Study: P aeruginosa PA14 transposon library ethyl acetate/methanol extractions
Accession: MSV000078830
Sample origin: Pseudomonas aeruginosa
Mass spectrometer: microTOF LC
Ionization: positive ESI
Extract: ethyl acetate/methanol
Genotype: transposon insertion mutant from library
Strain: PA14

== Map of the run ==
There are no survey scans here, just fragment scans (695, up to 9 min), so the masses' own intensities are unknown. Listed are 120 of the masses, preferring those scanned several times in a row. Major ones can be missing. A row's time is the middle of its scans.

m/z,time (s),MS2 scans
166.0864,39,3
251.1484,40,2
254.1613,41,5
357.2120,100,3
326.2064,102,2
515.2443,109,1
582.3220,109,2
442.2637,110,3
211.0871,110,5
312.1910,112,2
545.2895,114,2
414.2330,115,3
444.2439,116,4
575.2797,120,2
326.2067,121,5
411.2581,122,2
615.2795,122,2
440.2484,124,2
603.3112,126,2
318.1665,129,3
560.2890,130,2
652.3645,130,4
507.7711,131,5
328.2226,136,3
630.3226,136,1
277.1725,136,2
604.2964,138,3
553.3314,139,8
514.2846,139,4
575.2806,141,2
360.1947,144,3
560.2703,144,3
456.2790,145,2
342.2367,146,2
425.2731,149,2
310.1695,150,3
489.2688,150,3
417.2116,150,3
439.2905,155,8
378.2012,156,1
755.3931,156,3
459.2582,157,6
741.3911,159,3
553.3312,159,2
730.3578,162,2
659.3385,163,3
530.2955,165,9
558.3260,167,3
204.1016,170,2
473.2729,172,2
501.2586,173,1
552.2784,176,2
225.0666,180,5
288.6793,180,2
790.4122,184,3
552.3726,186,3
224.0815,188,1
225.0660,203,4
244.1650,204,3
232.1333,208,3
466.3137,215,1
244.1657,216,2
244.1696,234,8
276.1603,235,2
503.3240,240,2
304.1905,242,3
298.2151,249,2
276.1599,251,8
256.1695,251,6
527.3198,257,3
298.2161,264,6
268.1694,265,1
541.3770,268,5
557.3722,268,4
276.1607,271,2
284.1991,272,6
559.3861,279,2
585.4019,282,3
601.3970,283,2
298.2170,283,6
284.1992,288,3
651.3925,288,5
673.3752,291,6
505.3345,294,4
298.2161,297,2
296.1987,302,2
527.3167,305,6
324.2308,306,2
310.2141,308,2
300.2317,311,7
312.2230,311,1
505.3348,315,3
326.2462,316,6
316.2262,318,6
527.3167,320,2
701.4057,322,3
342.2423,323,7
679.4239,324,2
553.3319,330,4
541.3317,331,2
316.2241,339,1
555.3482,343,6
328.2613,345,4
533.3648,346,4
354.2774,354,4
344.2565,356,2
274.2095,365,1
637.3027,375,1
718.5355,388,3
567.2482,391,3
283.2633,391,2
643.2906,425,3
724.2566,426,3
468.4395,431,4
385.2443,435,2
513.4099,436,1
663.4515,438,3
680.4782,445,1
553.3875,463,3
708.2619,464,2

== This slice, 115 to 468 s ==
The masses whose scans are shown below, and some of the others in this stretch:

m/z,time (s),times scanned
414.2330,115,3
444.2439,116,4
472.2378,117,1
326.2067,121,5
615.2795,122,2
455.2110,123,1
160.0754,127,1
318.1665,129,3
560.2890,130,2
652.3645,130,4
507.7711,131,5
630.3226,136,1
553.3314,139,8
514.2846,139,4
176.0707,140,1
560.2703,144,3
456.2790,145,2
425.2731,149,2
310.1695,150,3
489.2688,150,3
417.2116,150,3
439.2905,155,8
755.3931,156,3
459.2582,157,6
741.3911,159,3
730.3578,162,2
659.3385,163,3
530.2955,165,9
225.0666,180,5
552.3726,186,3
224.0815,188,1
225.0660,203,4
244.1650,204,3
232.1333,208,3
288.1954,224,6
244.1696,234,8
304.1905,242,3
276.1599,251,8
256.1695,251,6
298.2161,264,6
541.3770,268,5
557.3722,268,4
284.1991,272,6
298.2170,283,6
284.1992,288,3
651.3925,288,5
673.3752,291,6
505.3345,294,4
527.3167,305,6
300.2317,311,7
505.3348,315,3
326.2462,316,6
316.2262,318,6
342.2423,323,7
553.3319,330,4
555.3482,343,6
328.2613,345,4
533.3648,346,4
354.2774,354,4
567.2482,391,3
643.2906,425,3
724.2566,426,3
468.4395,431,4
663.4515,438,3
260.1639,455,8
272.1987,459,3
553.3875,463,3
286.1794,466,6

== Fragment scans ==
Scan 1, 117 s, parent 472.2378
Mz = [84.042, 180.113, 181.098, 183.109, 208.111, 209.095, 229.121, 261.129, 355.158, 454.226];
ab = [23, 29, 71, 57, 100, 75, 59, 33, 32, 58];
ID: C20H34N5O8+; most likely C20H33N5O8 as [M+H]+. No structure assigned. Confidence 0.94.
Structure candidates for C20H33N5O8 [M+H]+, most likely first:
CC(C)C(NC(=O)C(CCC(=O)O)NC(=O)C1CCCN1C(=O)C(N)CCC(N)=O)C(=O)O (in silico): 12%
something else: 88%
Annotated peaks:
180.113: C9H14N3O+
181.098: C9H13N2O2+
183.109: C4H15N4O4+
208.111: C15H14N+
209.095: C15H13O+
229.121: C15H17O2+
355.158: C15H23N4O6+
454.226: C20H32N5O7+ (H2O lost)

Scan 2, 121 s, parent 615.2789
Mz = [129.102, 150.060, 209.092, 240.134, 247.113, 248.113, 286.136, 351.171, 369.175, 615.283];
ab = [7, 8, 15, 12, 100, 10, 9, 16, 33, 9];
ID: C26H43N6O9S+; most likely C26H42N6O9S as [M+H]+. No structure assigned. Confidence 0.96.
Structure candidates for C26H42N6O9S [M+H]+, most likely first:
CSCCC(NC(=O)C1CCCN1C(=O)C(CCC(=O)O)NC(=O)C(CCCCN)NC(=O)C1CCC(=O)N1)C(=O)O (in silico): 22%
something else: 78%
Annotated peaks:
129.102: C6H13N2O+
150.060: C5H12NO2S+
209.092: C10H13N2O3+
240.134: C11H18N3O3+
615.283: precursor

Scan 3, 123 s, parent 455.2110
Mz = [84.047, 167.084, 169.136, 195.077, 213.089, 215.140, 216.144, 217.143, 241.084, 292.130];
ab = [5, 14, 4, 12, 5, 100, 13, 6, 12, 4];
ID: C20H31N4O8+; most likely C20H30N4O8 as [M+H]+. No structure assigned. Confidence 0.94. Class: Polypeptides.
Structure candidates for C20H30N4O8 [M+H]+, most likely first:
CC(C)C(NC(=O)C1CCCN1C(=O)C(CCC(=O)O)NC(=O)C1CCC(=O)N1)C(=O)O (in silico): 22%
something else: 78%
Annotated peaks:
167.084: C13H11+
195.077: C9H11N2O3+
215.140: C10H19N2O3+
292.130: C14H18N3O4+

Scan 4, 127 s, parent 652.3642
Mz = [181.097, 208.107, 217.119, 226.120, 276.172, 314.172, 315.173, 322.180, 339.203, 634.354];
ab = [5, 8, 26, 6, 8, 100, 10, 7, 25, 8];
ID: C30H50N7O9+; most likely C30H49N7O9 as [M+H]+. No structure assigned. Confidence 0.95.
Structure candidates for C30H49N7O9 [M+H]+, most likely first:
CC(C)CC(NC(=O)C1CCCN1C(=O)C(N)CCC(N)=O)C(=O)N1CCCC1C(=O)N1CCCC1C(=O)NC(C(=O)O)C(C)O (in silico): 16%
something else: 84%
Annotated peaks:
181.097: C9H13N2O2+
208.107: C10H14N3O2+
634.354: C30H48N7O8+ (H2O lost)

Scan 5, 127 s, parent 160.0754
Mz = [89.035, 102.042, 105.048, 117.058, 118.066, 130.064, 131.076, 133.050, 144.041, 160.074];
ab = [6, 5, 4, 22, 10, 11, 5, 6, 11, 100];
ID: C10H10NO+; most likely C10H9NO as [M+H]+. No structure assigned. Confidence 0.97.
Structure candidates for C10H9NO [M+H]+, most likely first:
Indole-3-acetaldehyde, O=CCc1c[nH]c2ccccc12: 18%
2-indolizin-5-ylacetaldehyde, O=CCc1cccc2cccn12: 4%
1-methyl-1,7-dihydroquinolin-7-one, Cn1cccc2ccc(=O)cc1-2: 4%
something else: 74%
Annotated peaks:
118.066: C8H8N+ (C2H2O lost)
130.064: C9H8N+ (CH2O lost)
160.074: precursor

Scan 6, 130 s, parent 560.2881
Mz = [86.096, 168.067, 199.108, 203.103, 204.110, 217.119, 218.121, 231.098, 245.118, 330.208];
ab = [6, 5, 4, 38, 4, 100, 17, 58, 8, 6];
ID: C24H42N5O10+; most likely C24H41N5O10 as [M+H]+. No structure assigned. Confidence 0.93.
Structure candidates for C24H41N5O10 [M+H]+, most likely first:
CCC(C)C(NC(=O)C(CCC(=O)O)NC(=O)C(N)C(C)O)C(=O)N1CCCC1C(=O)NC(C(=O)O)C(C)O (in silico): 10%
CC(C)CC(NC(=O)C(CCC(=O)O)NC(=O)C(N)C(C)O)C(=O)N1CCCC1C(=O)NC(C(=O)O)C(C)O (in silico): 5%
something else: 85%
Annotated peaks:
86.096: C5H12N+
168.067: C8H10NO3+
199.108: C9H15N2O3+
203.103: C8H15N2O4+
217.119: C9H17N2O4+
231.098: C9H15N2O5+
245.118: C15H17O3+
330.208: C20H28NO3+

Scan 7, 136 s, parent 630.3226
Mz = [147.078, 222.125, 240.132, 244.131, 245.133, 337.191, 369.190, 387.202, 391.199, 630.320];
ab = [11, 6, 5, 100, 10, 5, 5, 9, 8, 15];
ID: C30H44N7O8+; most likely C30H43N7O8 as [M+H]+. No structure assigned. Confidence 0.96. Class: Polypeptides.
Structure candidates for C30H43N7O8 [M+H]+, most likely first:
NCCCCC(NC(=O)C1CCC(=O)N1)C(=O)NC(Cc1ccccc1)C(=O)N1CCCC1C(=O)NC(CCC(N)=O)C(=O)O (in silico): 23%
something else: 77%
Annotated peaks:
147.078: C5H11N2O3+
630.320: precursor

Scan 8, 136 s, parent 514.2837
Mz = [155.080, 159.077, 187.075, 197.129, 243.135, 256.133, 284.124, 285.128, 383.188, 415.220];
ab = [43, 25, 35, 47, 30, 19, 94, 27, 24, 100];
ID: C23H40N5O8+; most likely C23H39N5O8 as [M+H]+. No structure assigned. Confidence 0.93.
Annotated peaks:
155.080: C7H11N2O2+
159.077: C6H11N2O3+
187.075: C12H11O2+
197.129: C10H17N2O2+
256.133: C16H18NO2+
284.124: C12H18N3O5+
383.188: C17H27N4O6+
415.220: C18H31N4O7+ (C5H9NO lost)

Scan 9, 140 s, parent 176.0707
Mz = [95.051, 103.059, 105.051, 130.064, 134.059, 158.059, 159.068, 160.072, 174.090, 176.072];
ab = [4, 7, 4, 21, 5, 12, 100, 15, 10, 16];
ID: C10H10NO2+; most likely C10H9NO2 as [M+H]+. No structure assigned. Confidence 0.97. Class: Quinolines and derivatives.
Structure candidates for C10H9NO2 [M+H]+, most likely first:
1-hydroxy-2-methylquinolin-4-one, Cc1cc(=O)c2ccccc2n1O: 46%
something else: 54%
Annotated peaks:
95.051: C6H7O+ (C4H3NO lost)
130.064: C9H8N+ (CH2O2 lost)
134.059: C8H8NO+ (C2H2O lost)
158.059: C10H8NO+ (H2O lost)
176.072: precursor

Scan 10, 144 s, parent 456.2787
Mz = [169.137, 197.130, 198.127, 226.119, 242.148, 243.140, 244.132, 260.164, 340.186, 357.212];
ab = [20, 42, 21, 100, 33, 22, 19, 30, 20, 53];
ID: C21H38N5O6+; most likely C21H37N5O6 as [M+H]+. No structure assigned. Confidence 0.96.
Structure candidates for C21H37N5O6 [M+H]+, most likely first:
CC(C)CC(NC(=O)C(CCC(N)=O)NC(=O)C1CCCN1C(=O)C(N)C(C)C)C(=O)O (in silico): 15%
CCC(C)C(NC(=O)C(CCC(N)=O)NC(=O)C1CCCN1C(=O)C(N)C(C)C)C(=O)O (in silico): 5%
something else: 80%
Annotated peaks:
197.130: C10H17N2O2+
198.127: C14H16N+
226.119: C10H16N3O3+
243.140: C16H19O2+
260.164: C16H22NO2+
340.186: C16H26N3O5+
357.212: C16H29N4O5+ (C5H9NO lost)

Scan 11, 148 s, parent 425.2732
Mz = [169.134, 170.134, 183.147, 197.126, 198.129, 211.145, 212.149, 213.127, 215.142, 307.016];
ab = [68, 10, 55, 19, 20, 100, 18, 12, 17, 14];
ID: C21H37N4O5+; most likely C21H36N4O5 as [M+H]+. No structure assigned. Confidence 0.94.
Structure candidates for C21H36N4O5 [M+H]+, most likely first:
CC(C)CC(N)C(=O)N1CCCC1C(=O)NC(C(=O)N1CCCC1C(=O)O)C(C)C (in silico): 14%
CCC(C)C(N)C(=O)N1CCCC1C(=O)NC(C(=O)N1CCCC1C(=O)O)C(C)C (in silico): 4%
something else: 82%
Annotated peaks:
169.134: C9H17N2O+
183.147: C10H19N2O+
197.126: C5H17N4O4+
198.129: C14H16N+
211.145: C11H19N2O2+
213.127: C15H17O+

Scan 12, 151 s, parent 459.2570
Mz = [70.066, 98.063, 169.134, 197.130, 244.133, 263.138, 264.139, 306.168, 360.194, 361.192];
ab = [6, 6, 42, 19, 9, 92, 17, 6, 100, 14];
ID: C24H35N4O5+; most likely C24H34N4O5 as [M+H]+. No structure assigned. Confidence 0.94. Class: Polypeptides.
Structure candidates for C24H34N4O5 [M+H]+, most likely first:
CC(C)C(N)C(=O)N1CCCC1C(=O)N1CCCC1C(=O)NC(Cc1ccccc1)C(=O)O (in silico): 23%
something else: 77%
Annotated peaks:
70.066: C4H8N+
169.134: C9H17N2O+
197.130: C10H17N2O2+
244.133: C15H18NO2+
263.138: C14H19N2O3+
306.168: C17H24NO4+
360.194: C19H26N3O4+ (C5H9NO lost)
361.192: C23H25N2O2+

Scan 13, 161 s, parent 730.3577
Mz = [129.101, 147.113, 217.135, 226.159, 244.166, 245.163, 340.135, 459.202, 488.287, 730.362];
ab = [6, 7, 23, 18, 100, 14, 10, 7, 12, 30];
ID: C35H52N7O8S+; most likely C35H51N7O8S as [M+H]+. No structure assigned. Confidence 0.97. Class: Polypeptides.
Structure candidates for C35H51N7O8S [M+H]+, most likely first:
CSCCC(NC(=O)C1CCC(=O)N1)C(=O)N1CCCC1C(=O)NC(Cc1ccccc1)C(=O)N1CCCC1C(=O)NC(CCCCN)C(=O)O (in silico): 22%
something else: 78%
Annotated peaks:
129.101: C6H13N2O+
147.113: C6H15N2O2+
226.159: C16H20N+
244.166: C11H22N3O3+
730.362: precursor

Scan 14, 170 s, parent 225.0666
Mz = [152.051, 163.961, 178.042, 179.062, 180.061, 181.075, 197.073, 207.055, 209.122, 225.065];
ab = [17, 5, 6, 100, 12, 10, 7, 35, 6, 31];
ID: C13H8N2O2, seen as [M+H]+; assigned to phenazine-1-carboxylic acid, O=C(O)c1cccc2nc3ccccc3nc12. Confidence 0.92. Class: Diazanaphthalenes.
Structure candidates for C13H8N2O2 [M+H]+, most likely first:
phenazine-1-carboxylic acid, O=C(O)c1cccc2nc3ccccc3nc12: 92%
something else: 8%
Annotated peaks:
152.051: C11H6N+ (C2H3NO2 lost)
179.062: C12H7N2+ (CH2O2 lost)
181.075: C12H9N2+ (CO2 lost)
197.073: C12H9N2O+ (CO lost)
207.055: C13H7N2O+ (H2O lost)
225.065: precursor

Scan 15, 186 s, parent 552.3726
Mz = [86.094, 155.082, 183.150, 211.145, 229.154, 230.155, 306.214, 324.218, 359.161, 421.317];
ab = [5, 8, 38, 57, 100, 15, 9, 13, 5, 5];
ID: C28H50N5O6+; most likely C28H49N5O6 as [M+H]+. No structure assigned. Confidence 0.90.
Structure candidates for C28H49N5O6 [M+H]+, most likely first:
CC(C)CC(N)C(=O)N1CCCC1C(=O)NC(CC(C)C)C(=O)N1CCCC1C(=O)NC(CC(C)C)C(=O)O: 33%
CCC(C)C(N)C(=O)N1CCCC1C(=O)NC(C(=O)N1CCCC1C(=O)NC(C(=O)O)C(C)CC)C(C)CC (in silico): 10%
something else: 57%
Annotated peaks:
155.082: C7H11N2O2+
183.150: C10H19N2O+
211.145: C11H19N2O2+
229.154: C11H21N2O3+
306.214: C12H28N5O4+
324.218: C18H30NO4+
421.317: C23H41N4O3+

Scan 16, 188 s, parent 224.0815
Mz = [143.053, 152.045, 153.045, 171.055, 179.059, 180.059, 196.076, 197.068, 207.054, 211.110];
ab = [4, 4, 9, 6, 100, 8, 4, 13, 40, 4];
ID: C13H9N3O, seen as [M+H]+; assigned to phenazine-1-carboxamide, NC(=O)c1cccc2nc3ccccc3nc12. Confidence 0.92. Class: Diazanaphthalenes.
Structure candidates for C13H9N3O [M+H]+, most likely first:
phenazine-1-carboxamide, NC(=O)c1cccc2nc3ccccc3nc12: 92%
something else: 8%
Annotated peaks:
171.055: C10H7N2O+ (C3H3N lost)
179.059: C12H7N2+ (CH3NO lost)
207.054: C13H7N2O+ (NH3 lost)

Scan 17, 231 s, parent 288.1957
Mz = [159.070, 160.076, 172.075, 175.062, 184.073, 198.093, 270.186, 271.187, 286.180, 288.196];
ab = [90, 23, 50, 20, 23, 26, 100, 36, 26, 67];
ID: The ion is C18H26NO2+. Confidence 1.00. Class: Quinolines and derivatives.
Annotated peaks:
172.075: C11H10NO+
270.186: C18H24NO+ (H2O lost)
288.196: precursor

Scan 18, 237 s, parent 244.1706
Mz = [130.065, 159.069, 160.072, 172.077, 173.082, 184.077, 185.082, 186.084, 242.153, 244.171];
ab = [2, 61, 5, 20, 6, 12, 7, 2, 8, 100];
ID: C16H21NO, seen as [M+H]+; assigned to HHQ, CCCCCCCc1cc(=O)c2ccccc2[nH]1. Confidence 0.96. Class: Quinolines and derivatives.
Structure candidates for C16H21NO [M+H]+, most likely first:
HHQ, CCCCCCCc1cc(=O)c2ccccc2[nH]1: 96%
something else: 4%
Annotated peaks:
172.077: C11H10NO+ (C5H12 lost)
244.171: precursor

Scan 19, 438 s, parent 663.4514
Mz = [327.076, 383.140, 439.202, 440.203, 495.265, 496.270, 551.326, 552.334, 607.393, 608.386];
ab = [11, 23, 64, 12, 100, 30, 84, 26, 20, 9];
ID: [M+H]+ of C42H63O4P, probably Tris(2,4-di-tert-butylphenyl)phosphate, CC(C)(C)c1ccc(OP(=O)(Oc2ccc(C(C)(C)C)cc2C(C)(C)C)Oc2ccc(C(C)(C)C)cc2C(C)(C)C)c(C(C)(C)C)c1. Confidence 0.84.
Structure candidates for C42H63O4P [M+H]+, most likely first:
Tris(2,4-di-tert-butylphenyl)phosphate, CC(C)(C)c1ccc(OP(=O)(Oc2ccc(C(C)(C)C)cc2C(C)(C)C)Oc2ccc(C(C)(C)C)cc2C(C)(C)C)c(C(C)(C)C)c1: 84%
something else: 16%
Annotated peaks:
327.076: C18H16O4P+
383.140: C22H24O4P+
439.202: C26H32O4P+
495.265: C30H40O4P+
551.326: C34H48O4P+
607.393: C38H56O4P+ (C4H8 lost)

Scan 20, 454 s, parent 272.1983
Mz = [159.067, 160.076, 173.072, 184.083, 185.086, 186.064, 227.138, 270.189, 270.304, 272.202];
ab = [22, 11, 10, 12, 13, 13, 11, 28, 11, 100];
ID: Probably not a sample metabolite as such: magnesium adduct ion, MgC13H27N3Na+. A better scan would help confirm this. Confidence 0.67.

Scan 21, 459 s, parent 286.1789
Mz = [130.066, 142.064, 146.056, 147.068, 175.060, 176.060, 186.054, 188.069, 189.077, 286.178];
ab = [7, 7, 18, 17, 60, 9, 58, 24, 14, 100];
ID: Probably not a sample metabolite as such: calcium adduct ion, CaC15H29NNa+. Confidence 0.79.

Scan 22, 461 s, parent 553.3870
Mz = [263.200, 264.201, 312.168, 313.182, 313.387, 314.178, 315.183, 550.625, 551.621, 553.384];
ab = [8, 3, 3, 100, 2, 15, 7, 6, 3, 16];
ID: Tentative composition C30H58NaO5S+. Confidence 0.71.
Structure candidates for C30H58O5S [M+Na]+, most likely first:
Didodecyl 3,3'-sulphinylbispropionate, CCCCCCCCCCCCOC(=O)CC[S+]([O-])CCC(=O)OCCCCCCCCCCCC: 37%
something else: 63%

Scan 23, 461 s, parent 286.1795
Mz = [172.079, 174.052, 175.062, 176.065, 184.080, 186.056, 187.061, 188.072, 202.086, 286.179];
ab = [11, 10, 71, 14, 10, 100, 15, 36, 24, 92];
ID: Probably not a sample metabolite as such: calcium adduct ion, CaC15H29NNa+. Confidence 0.79.

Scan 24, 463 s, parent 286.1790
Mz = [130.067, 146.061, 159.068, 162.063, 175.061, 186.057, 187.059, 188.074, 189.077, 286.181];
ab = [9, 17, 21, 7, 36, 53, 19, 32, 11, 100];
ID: C18H24NO2+; most likely C18H23NO2 as [M+H]+. No structure assigned. Confidence 0.81. Class: Quinolines and derivatives. A better scan would help confirm this.
Annotated peaks:
146.061: C9H8NO+
186.057: C11H8NO2+
286.181: precursor

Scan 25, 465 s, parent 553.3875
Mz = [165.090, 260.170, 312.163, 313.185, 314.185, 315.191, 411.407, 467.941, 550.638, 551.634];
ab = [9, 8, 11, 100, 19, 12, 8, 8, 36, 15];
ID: Tentative composition C33H54NaO5+. Some main peaks are unassigned, so the spectrum may be mixed.

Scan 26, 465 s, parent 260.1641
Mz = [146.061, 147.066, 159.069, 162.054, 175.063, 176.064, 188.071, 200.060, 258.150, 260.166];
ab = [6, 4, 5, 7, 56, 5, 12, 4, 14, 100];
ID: C16H22NO2+; most likely C16H21NO2 as [M+H]+. No structure assigned. Confidence 0.74.
Structure candidates for C16H21NO2 [M+H]+, most likely first:
2-heptyl-3-hydroxy-4(1H)-Quinolone, CCCCCCCc1nc2ccccc2c(O)c1O: 24%
something else: 76%
Annotated peaks:
146.061: C9H8NO+
162.054: C9H8NO2+ (C7H14 lost)
188.071: C11H10NO2+ (C5H12 lost)
260.166: precursor

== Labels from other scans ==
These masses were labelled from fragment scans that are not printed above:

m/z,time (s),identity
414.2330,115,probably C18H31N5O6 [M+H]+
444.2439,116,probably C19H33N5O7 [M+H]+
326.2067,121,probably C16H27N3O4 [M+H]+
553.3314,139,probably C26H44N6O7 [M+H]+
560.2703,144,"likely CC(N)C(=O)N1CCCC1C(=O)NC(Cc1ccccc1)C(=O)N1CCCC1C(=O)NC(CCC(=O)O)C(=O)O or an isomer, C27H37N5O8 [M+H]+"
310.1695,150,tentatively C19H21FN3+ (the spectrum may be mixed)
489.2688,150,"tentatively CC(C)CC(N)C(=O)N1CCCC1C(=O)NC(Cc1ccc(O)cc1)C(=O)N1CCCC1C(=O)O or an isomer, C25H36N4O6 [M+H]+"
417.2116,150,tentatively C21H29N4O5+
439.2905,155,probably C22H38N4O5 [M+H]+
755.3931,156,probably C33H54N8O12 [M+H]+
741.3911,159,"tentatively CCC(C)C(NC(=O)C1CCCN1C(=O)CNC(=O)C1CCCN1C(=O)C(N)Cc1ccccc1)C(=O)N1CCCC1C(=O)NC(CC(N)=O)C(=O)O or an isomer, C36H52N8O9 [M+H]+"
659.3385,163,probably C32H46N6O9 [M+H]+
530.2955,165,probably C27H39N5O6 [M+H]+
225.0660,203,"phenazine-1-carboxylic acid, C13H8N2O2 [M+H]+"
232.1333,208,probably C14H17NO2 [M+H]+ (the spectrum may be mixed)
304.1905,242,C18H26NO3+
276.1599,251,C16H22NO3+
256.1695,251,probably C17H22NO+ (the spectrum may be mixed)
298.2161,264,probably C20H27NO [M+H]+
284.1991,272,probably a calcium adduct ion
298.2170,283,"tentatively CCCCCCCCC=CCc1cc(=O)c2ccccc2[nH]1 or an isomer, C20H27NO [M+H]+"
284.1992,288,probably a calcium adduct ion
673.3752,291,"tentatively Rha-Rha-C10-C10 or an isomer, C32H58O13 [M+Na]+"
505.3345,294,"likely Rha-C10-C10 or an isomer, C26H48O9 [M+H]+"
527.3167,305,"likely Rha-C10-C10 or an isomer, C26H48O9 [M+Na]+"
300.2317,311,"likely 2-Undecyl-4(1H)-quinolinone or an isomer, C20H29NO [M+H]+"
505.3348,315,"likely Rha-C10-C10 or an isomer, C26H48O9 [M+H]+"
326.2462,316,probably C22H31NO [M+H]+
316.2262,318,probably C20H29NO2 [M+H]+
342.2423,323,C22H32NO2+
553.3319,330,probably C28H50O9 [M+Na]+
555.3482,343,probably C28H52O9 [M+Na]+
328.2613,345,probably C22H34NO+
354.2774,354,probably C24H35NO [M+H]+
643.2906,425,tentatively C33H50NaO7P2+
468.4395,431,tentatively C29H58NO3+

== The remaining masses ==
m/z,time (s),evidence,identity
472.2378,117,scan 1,probably C20H33N5O8 [M+H]+
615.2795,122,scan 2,probably C26H42N6O9S [M+H]+
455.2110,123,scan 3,probably C20H30N4O8 [M+H]+
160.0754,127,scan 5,probably C10H9NO [M+H]+
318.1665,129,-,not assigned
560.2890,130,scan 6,probably C24H41N5O10 [M+H]+
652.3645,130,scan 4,probably C30H49N7O9 [M+H]+
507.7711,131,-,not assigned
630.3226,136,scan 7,probably C30H43N7O8 [M+H]+
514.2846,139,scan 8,probably C23H39N5O8 [M+H]+
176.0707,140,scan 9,probably C10H9NO2 [M+H]+
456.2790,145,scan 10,probably C21H37N5O6 [M+H]+
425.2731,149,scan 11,probably C21H36N4O5 [M+H]+
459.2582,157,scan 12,probably C24H34N4O5 [M+H]+
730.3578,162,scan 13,probably C35H51N7O8S [M+H]+
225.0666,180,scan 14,"phenazine-1-carboxylic acid, C13H8N2O2 [M+H]+"
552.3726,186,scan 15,probably C28H49N5O6 [M+H]+
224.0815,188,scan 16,"phenazine-1-carboxamide, C13H9N3O [M+H]+"
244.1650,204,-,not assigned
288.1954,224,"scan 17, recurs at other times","C18H26NO2+ (perhaps background, or a peak's tail)"
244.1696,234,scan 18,"HHQ, C16H21NO [M+H]+"
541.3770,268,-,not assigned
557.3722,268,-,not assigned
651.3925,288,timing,probably [M+H]+ of the molecule that gives 673.3752 (tentatively Rha-Rha-C10-C10 or an isomer)
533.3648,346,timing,probably [M+H]+ of the molecule that gives 555.3482 (C28H52O9)
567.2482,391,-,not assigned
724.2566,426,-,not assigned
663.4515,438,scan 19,"likely Tris(2,4-di-tert-butylphenyl)phosphate, C42H63O4P [M+H]+, usually a lab contaminant"
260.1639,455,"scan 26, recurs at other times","probably C16H21NO2 [M+H]+ (perhaps background, or a peak's tail)"
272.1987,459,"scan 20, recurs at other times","probably a magnesium adduct ion (perhaps background, or a peak's tail)"
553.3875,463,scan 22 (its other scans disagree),tentatively C30H58NaO5S+
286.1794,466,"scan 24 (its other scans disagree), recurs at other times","probably C18H23NO2 [M+H]+ (perhaps background, or a peak's tail)"

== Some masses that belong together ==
- At 291 s, 2 masses probably come from one molecule, tentatively Rha-Rha-C10-C10 or an isomer (C32H58O13): 673.3752 [M+Na]+ and 651.3925 [M+H]+.
- At 343 s, 2 masses probably come from one molecule, C28H52O9: 555.3482 [M+Na]+ and 533.3648 [M+H]+.